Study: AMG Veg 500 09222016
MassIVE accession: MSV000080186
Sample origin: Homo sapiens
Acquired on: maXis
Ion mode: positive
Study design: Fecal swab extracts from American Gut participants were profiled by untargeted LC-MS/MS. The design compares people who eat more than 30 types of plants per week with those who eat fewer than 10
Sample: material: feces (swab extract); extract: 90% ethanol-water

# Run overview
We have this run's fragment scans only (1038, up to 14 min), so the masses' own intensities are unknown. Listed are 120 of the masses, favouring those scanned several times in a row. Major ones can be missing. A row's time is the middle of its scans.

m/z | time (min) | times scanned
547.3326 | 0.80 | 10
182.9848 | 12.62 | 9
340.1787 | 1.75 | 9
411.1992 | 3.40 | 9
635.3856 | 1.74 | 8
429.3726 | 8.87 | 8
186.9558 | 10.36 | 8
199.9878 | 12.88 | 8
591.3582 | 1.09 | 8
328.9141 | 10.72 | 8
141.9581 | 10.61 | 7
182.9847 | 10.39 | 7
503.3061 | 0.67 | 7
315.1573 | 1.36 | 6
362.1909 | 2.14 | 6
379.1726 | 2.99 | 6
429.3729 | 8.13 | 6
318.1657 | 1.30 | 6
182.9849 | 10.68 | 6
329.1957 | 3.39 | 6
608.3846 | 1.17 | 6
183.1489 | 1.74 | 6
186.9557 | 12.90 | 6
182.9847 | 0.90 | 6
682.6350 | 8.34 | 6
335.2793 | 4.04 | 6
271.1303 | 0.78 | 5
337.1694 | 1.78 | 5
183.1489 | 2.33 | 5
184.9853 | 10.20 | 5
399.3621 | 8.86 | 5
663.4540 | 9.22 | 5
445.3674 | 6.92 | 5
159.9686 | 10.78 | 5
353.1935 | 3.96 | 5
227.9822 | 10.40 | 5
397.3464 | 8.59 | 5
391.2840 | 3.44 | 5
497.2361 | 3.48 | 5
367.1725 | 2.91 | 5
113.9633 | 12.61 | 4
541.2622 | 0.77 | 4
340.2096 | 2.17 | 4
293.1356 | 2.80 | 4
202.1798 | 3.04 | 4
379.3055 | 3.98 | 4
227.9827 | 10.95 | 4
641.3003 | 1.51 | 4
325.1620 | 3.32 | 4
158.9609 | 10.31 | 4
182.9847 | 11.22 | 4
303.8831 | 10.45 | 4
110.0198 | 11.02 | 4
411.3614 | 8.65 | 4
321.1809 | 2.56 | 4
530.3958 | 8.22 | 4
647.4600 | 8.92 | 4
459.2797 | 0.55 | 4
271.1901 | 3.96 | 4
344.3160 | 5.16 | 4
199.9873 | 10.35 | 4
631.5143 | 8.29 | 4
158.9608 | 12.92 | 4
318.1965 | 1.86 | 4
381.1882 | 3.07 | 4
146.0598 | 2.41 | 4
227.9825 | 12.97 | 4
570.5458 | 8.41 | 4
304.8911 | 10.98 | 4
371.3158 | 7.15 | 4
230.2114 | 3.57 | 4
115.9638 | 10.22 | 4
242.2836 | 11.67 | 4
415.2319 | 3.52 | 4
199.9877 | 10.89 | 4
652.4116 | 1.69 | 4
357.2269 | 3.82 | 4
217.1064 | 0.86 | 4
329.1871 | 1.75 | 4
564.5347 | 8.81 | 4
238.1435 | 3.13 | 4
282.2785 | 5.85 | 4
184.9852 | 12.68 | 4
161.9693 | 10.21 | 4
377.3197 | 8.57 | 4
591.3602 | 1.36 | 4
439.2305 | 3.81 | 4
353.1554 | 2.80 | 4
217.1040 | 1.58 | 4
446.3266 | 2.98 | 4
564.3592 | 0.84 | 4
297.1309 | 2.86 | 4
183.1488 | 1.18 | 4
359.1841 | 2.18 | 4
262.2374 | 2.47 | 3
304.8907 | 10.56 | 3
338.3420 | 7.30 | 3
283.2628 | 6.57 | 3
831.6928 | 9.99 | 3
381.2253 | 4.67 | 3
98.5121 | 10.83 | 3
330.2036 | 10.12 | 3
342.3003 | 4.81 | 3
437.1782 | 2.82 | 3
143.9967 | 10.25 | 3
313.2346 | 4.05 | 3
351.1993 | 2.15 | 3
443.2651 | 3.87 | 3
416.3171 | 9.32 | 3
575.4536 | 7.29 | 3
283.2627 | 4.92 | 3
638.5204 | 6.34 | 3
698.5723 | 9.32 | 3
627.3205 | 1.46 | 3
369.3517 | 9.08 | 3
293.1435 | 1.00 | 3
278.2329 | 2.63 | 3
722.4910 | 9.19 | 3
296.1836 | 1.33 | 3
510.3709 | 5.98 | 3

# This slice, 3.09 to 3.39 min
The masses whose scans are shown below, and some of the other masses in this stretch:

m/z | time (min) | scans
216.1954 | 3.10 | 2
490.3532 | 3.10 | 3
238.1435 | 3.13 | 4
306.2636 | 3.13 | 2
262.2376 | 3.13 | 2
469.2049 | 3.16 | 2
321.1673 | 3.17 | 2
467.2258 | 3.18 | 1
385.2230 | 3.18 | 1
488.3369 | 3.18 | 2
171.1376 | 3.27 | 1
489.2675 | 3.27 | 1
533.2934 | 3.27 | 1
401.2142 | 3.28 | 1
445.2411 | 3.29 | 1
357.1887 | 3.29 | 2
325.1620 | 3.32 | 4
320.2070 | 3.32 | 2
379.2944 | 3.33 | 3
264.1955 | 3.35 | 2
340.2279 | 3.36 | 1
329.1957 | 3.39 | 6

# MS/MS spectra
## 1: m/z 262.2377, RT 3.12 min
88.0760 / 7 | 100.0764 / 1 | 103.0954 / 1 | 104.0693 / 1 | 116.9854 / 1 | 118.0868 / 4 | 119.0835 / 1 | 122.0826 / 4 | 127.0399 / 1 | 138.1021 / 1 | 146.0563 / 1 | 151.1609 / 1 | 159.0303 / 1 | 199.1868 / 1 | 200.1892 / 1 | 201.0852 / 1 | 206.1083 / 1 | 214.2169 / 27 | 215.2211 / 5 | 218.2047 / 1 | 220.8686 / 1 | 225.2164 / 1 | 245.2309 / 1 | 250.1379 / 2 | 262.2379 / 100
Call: C14H32NO3+; most likely C14H31NO3 as [M+H]+. No structure assigned. A better scan would help confirm this.

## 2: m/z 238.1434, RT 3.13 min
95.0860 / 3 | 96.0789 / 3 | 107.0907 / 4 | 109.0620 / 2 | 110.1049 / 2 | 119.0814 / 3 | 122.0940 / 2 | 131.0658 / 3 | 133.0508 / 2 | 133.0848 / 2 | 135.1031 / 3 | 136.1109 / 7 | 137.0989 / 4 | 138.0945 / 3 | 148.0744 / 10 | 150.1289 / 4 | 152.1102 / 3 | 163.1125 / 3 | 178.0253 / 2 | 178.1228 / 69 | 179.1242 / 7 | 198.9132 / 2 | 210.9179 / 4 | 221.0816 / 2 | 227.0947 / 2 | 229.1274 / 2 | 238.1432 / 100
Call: Mass differences fit C2H4O2 to 178.1228. C13H20NO3+; most likely C13H19NO3 as [M+H]+. No structure assigned. A better scan would help confirm this.

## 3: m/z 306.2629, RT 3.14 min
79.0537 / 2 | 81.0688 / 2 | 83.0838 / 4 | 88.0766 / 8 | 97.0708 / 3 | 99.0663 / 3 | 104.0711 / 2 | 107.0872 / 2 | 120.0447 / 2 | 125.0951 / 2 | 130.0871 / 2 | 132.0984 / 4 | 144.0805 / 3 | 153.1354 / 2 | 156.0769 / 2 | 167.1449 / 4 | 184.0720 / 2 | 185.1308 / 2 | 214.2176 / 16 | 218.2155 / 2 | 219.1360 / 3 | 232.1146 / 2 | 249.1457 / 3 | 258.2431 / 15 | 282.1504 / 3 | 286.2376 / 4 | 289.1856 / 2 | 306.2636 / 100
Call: Tentative composition C16H36NO4+. A better scan would help confirm this.

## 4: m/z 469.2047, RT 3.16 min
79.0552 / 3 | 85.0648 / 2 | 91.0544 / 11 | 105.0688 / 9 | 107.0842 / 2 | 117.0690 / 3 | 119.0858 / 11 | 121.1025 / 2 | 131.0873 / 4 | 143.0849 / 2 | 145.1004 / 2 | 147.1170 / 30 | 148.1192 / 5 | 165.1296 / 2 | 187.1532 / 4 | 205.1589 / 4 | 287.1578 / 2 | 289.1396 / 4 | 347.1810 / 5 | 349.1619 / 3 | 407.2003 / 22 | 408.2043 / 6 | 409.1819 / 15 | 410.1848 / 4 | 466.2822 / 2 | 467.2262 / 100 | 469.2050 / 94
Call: Mass differences fit C2H4O2 to 409.1819. Tentative composition C21H34NaO10+. Another ion of the same compound would help confirm this.

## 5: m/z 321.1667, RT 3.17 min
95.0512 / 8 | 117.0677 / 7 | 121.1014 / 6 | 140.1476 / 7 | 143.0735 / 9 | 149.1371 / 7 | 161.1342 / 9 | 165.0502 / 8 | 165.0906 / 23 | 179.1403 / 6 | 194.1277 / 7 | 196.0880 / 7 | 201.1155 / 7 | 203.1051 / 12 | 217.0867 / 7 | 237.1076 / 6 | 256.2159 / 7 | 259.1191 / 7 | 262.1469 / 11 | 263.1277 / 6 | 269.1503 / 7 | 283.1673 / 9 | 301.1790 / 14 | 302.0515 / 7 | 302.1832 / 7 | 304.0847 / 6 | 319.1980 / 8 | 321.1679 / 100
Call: Tentative composition C16H26NaO5+. A better scan would help confirm this.

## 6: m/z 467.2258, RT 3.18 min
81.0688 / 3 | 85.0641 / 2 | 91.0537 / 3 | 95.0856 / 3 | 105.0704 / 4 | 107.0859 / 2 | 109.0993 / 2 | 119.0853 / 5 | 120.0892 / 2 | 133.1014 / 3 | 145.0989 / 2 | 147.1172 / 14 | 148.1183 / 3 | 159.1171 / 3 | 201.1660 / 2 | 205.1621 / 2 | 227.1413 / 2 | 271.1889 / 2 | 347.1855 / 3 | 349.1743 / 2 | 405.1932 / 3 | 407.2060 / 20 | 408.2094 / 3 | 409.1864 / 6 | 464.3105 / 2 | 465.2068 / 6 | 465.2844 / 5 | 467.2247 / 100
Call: Tentative composition C22H36NaO9+. A better scan would help confirm this.

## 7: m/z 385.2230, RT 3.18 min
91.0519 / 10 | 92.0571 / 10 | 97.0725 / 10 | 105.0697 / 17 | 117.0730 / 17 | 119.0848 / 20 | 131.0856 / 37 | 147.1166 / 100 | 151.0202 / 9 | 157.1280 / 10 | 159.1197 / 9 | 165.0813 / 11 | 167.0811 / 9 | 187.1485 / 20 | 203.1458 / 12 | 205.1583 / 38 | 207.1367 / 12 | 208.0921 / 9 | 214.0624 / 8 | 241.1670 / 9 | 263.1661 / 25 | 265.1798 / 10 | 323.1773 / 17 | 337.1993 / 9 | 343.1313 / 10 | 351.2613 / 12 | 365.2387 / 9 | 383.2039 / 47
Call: Mass differences fit C6H12O6 to 205.1583. Tentative composition C20H33O7+.
Candidates for C20H32O7 [M+H]+, with the chance of each: C=C(C)C1CCC2=C(C1)C(C)C(OC1OC(CO)C(O)C(O)C1O)C(O)C2: 0.14 | COC(=O)C(C)C1CC2C(C)C(O)CC2C(C)(OC(C)=O)CC1OC(C)=O: 0.09 | none of these: 0.77

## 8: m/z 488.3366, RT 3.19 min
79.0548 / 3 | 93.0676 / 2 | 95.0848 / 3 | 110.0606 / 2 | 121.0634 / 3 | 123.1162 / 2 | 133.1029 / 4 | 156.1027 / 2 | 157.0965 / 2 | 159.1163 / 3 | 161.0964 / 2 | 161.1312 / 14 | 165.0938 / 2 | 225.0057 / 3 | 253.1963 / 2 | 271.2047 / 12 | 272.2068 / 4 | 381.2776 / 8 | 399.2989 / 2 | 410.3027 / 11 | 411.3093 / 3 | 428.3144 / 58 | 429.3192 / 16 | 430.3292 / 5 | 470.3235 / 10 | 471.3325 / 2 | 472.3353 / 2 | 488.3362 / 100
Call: C29H46NO5+; most likely C29H45NO5 as [M+H]+. No structure assigned. Likely class: Steroids and steroid derivatives.

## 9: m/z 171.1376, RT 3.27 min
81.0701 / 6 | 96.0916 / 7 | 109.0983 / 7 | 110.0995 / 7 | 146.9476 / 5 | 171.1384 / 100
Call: C10H19O2+; most likely C10H18O2 as [M+H]+. No structure assigned.

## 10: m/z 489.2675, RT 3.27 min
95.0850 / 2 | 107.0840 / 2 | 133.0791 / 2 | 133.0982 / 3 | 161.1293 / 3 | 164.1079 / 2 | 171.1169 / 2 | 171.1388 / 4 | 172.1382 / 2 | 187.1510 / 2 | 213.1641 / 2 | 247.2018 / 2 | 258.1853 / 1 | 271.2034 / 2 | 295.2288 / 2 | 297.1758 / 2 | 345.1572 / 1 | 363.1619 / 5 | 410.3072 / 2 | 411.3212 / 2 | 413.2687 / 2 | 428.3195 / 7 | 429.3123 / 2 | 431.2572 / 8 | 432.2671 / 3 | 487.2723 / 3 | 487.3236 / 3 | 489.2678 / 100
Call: Tentative composition C22H42NaO10+. A better scan would help confirm this.

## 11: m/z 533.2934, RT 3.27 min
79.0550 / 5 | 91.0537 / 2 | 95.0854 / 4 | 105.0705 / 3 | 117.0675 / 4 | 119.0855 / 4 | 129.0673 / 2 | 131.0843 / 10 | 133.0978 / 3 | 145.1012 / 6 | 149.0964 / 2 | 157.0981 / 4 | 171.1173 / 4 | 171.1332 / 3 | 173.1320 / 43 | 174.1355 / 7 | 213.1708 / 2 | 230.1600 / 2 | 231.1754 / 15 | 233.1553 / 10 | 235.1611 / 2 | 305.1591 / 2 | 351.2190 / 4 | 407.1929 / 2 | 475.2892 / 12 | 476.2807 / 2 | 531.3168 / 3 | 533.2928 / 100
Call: Fragments with one fitting formula: 173.1320 C13H17+, 145.1012 C11H13+, 131.0843 C10H11+, 119.0855 C9H11+, 95.0854 C7H11+.

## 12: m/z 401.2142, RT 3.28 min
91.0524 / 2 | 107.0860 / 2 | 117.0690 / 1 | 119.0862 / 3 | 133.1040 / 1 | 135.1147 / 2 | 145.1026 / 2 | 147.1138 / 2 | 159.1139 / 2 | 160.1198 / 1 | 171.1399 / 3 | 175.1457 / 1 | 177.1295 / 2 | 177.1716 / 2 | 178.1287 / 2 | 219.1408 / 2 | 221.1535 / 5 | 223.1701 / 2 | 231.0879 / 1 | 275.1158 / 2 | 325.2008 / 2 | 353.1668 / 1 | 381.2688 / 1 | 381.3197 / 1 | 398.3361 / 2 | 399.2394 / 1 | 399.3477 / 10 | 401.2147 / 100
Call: The ion is C18H34NaO8+. A better scan would help confirm this.

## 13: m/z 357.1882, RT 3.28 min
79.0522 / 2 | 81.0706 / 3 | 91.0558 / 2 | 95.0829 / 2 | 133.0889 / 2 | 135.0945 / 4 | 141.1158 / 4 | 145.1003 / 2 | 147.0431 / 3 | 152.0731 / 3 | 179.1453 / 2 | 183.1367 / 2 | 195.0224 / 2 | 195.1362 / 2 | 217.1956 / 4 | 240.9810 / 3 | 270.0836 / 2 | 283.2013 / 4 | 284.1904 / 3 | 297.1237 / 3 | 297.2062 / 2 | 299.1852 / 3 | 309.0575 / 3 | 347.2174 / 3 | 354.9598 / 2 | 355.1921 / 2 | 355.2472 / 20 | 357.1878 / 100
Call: Mass differences fit C6H10O5 to 195.1362. Fragments with one fitting formula: 145.1003 C11H13+.

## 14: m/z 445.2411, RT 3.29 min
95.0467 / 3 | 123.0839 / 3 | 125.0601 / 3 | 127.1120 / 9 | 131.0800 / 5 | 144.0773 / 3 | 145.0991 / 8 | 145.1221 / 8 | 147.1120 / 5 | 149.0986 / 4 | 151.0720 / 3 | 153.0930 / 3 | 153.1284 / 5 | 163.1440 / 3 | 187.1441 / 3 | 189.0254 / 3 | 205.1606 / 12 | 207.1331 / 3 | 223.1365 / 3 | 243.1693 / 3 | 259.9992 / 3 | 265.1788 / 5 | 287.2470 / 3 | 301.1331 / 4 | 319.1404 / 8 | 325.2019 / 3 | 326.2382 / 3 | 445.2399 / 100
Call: Tentative composition C20H38NaO9+. A better scan would help confirm this.

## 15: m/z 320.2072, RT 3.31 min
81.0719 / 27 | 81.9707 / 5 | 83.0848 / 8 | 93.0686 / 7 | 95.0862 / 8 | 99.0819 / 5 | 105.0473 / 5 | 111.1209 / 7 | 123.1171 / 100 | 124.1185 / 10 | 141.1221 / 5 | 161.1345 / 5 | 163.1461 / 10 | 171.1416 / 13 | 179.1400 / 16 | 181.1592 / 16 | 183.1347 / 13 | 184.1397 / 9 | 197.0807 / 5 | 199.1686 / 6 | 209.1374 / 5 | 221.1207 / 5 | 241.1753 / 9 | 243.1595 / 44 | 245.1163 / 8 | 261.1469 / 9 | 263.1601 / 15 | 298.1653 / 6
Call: C15H30NO6+; most likely C15H26O6 as [M+NH4]+. No structure assigned. A better scan would help confirm this.

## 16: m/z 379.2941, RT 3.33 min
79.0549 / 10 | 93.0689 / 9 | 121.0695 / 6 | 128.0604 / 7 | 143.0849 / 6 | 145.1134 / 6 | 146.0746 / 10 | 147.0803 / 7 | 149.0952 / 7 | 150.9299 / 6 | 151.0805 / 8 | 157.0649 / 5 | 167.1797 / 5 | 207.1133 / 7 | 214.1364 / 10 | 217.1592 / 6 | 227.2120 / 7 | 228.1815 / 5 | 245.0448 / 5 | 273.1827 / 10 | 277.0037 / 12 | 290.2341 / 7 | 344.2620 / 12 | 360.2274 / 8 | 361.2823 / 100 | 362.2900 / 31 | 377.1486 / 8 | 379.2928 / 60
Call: Mass differences fit H2O to 361.2823. Tentative composition C22H39N2O3+. A better scan would help confirm this.

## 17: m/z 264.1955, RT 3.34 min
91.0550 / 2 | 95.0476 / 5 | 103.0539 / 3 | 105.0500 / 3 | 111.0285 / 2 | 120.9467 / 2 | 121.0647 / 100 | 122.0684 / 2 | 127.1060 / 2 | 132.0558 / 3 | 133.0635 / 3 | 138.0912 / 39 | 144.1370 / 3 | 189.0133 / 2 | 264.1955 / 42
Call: Likely N-[2-(4-hydroxyphenyl)ethyl]octanamide, CCCCCCCC(=O)NCCc1ccc(O)cc1 (C16H25NO2, [M+H]+). Likely class: Phenols.
Candidates for C16H25NO2 [M+H]+, with the chance of each: N-[2-(4-hydroxyphenyl)ethyl]octanamide, CCCCCCCC(=O)NCCc1ccc(O)cc1: 0.90 | none of these: 0.10

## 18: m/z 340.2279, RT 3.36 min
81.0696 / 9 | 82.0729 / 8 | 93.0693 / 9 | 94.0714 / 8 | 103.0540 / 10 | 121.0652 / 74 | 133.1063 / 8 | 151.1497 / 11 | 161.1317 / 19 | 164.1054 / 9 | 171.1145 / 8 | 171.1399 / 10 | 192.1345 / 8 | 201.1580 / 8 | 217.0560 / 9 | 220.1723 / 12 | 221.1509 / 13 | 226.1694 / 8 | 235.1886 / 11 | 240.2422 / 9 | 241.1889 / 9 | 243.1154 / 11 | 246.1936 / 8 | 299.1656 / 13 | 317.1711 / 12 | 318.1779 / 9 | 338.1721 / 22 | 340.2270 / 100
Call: Fragments with one fitting formula: 161.1317 C12H17+, 121.0652 C8H9O+, 103.0540 C8H7+, 93.0693 C7H9+, 81.0696 C6H9+.

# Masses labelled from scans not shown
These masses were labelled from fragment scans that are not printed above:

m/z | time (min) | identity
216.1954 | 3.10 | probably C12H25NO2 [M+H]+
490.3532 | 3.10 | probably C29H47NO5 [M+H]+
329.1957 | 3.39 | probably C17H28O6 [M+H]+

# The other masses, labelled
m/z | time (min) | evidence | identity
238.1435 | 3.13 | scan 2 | probably C13H19NO3 [M+H]+
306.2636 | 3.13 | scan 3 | tentatively C16H36NO4+
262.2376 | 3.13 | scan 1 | probably C14H31NO3 [M+H]+
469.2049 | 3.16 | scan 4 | tentatively C21H34NaO10+
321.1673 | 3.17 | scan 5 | tentatively C16H26NaO5+
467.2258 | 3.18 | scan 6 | tentatively C22H36NaO9+
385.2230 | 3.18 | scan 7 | tentatively C20H33O7+
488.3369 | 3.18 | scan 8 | probably C29H45NO5 [M+H]+
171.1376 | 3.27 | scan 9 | probably C10H18O2 [M+H]+
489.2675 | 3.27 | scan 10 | tentatively C22H42NaO10+, in a PEG-type series, so probably a contaminant
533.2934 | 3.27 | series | likely an ethoxylated polymer, in a series 44.026 Da apart in neutral mass
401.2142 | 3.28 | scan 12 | probably C18H34NaO8+, in a PEG-type series, so probably a contaminant
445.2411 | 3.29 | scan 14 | tentatively C20H38NaO9+, in a PEG-type series, so probably a contaminant
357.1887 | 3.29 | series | likely an ethoxylated polymer, in a series 44.026 Da apart in neutral mass
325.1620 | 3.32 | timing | probably [M+Na]+ of the molecule that gives 320.2070 (C15H26O6)
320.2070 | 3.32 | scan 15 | probably C15H26O6 [M+NH4]+
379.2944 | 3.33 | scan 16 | tentatively C22H39N2O3+
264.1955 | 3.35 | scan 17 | likely N-[2-(4-hydroxyphenyl)ethyl]octanamide, C16H25NO2 [M+H]+
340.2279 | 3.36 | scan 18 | no label

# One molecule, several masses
- At 3.32 min, 2 masses probably come from one molecule, C15H26O6: 320.2070 [M+NH4]+ and 325.1620 [M+Na]+.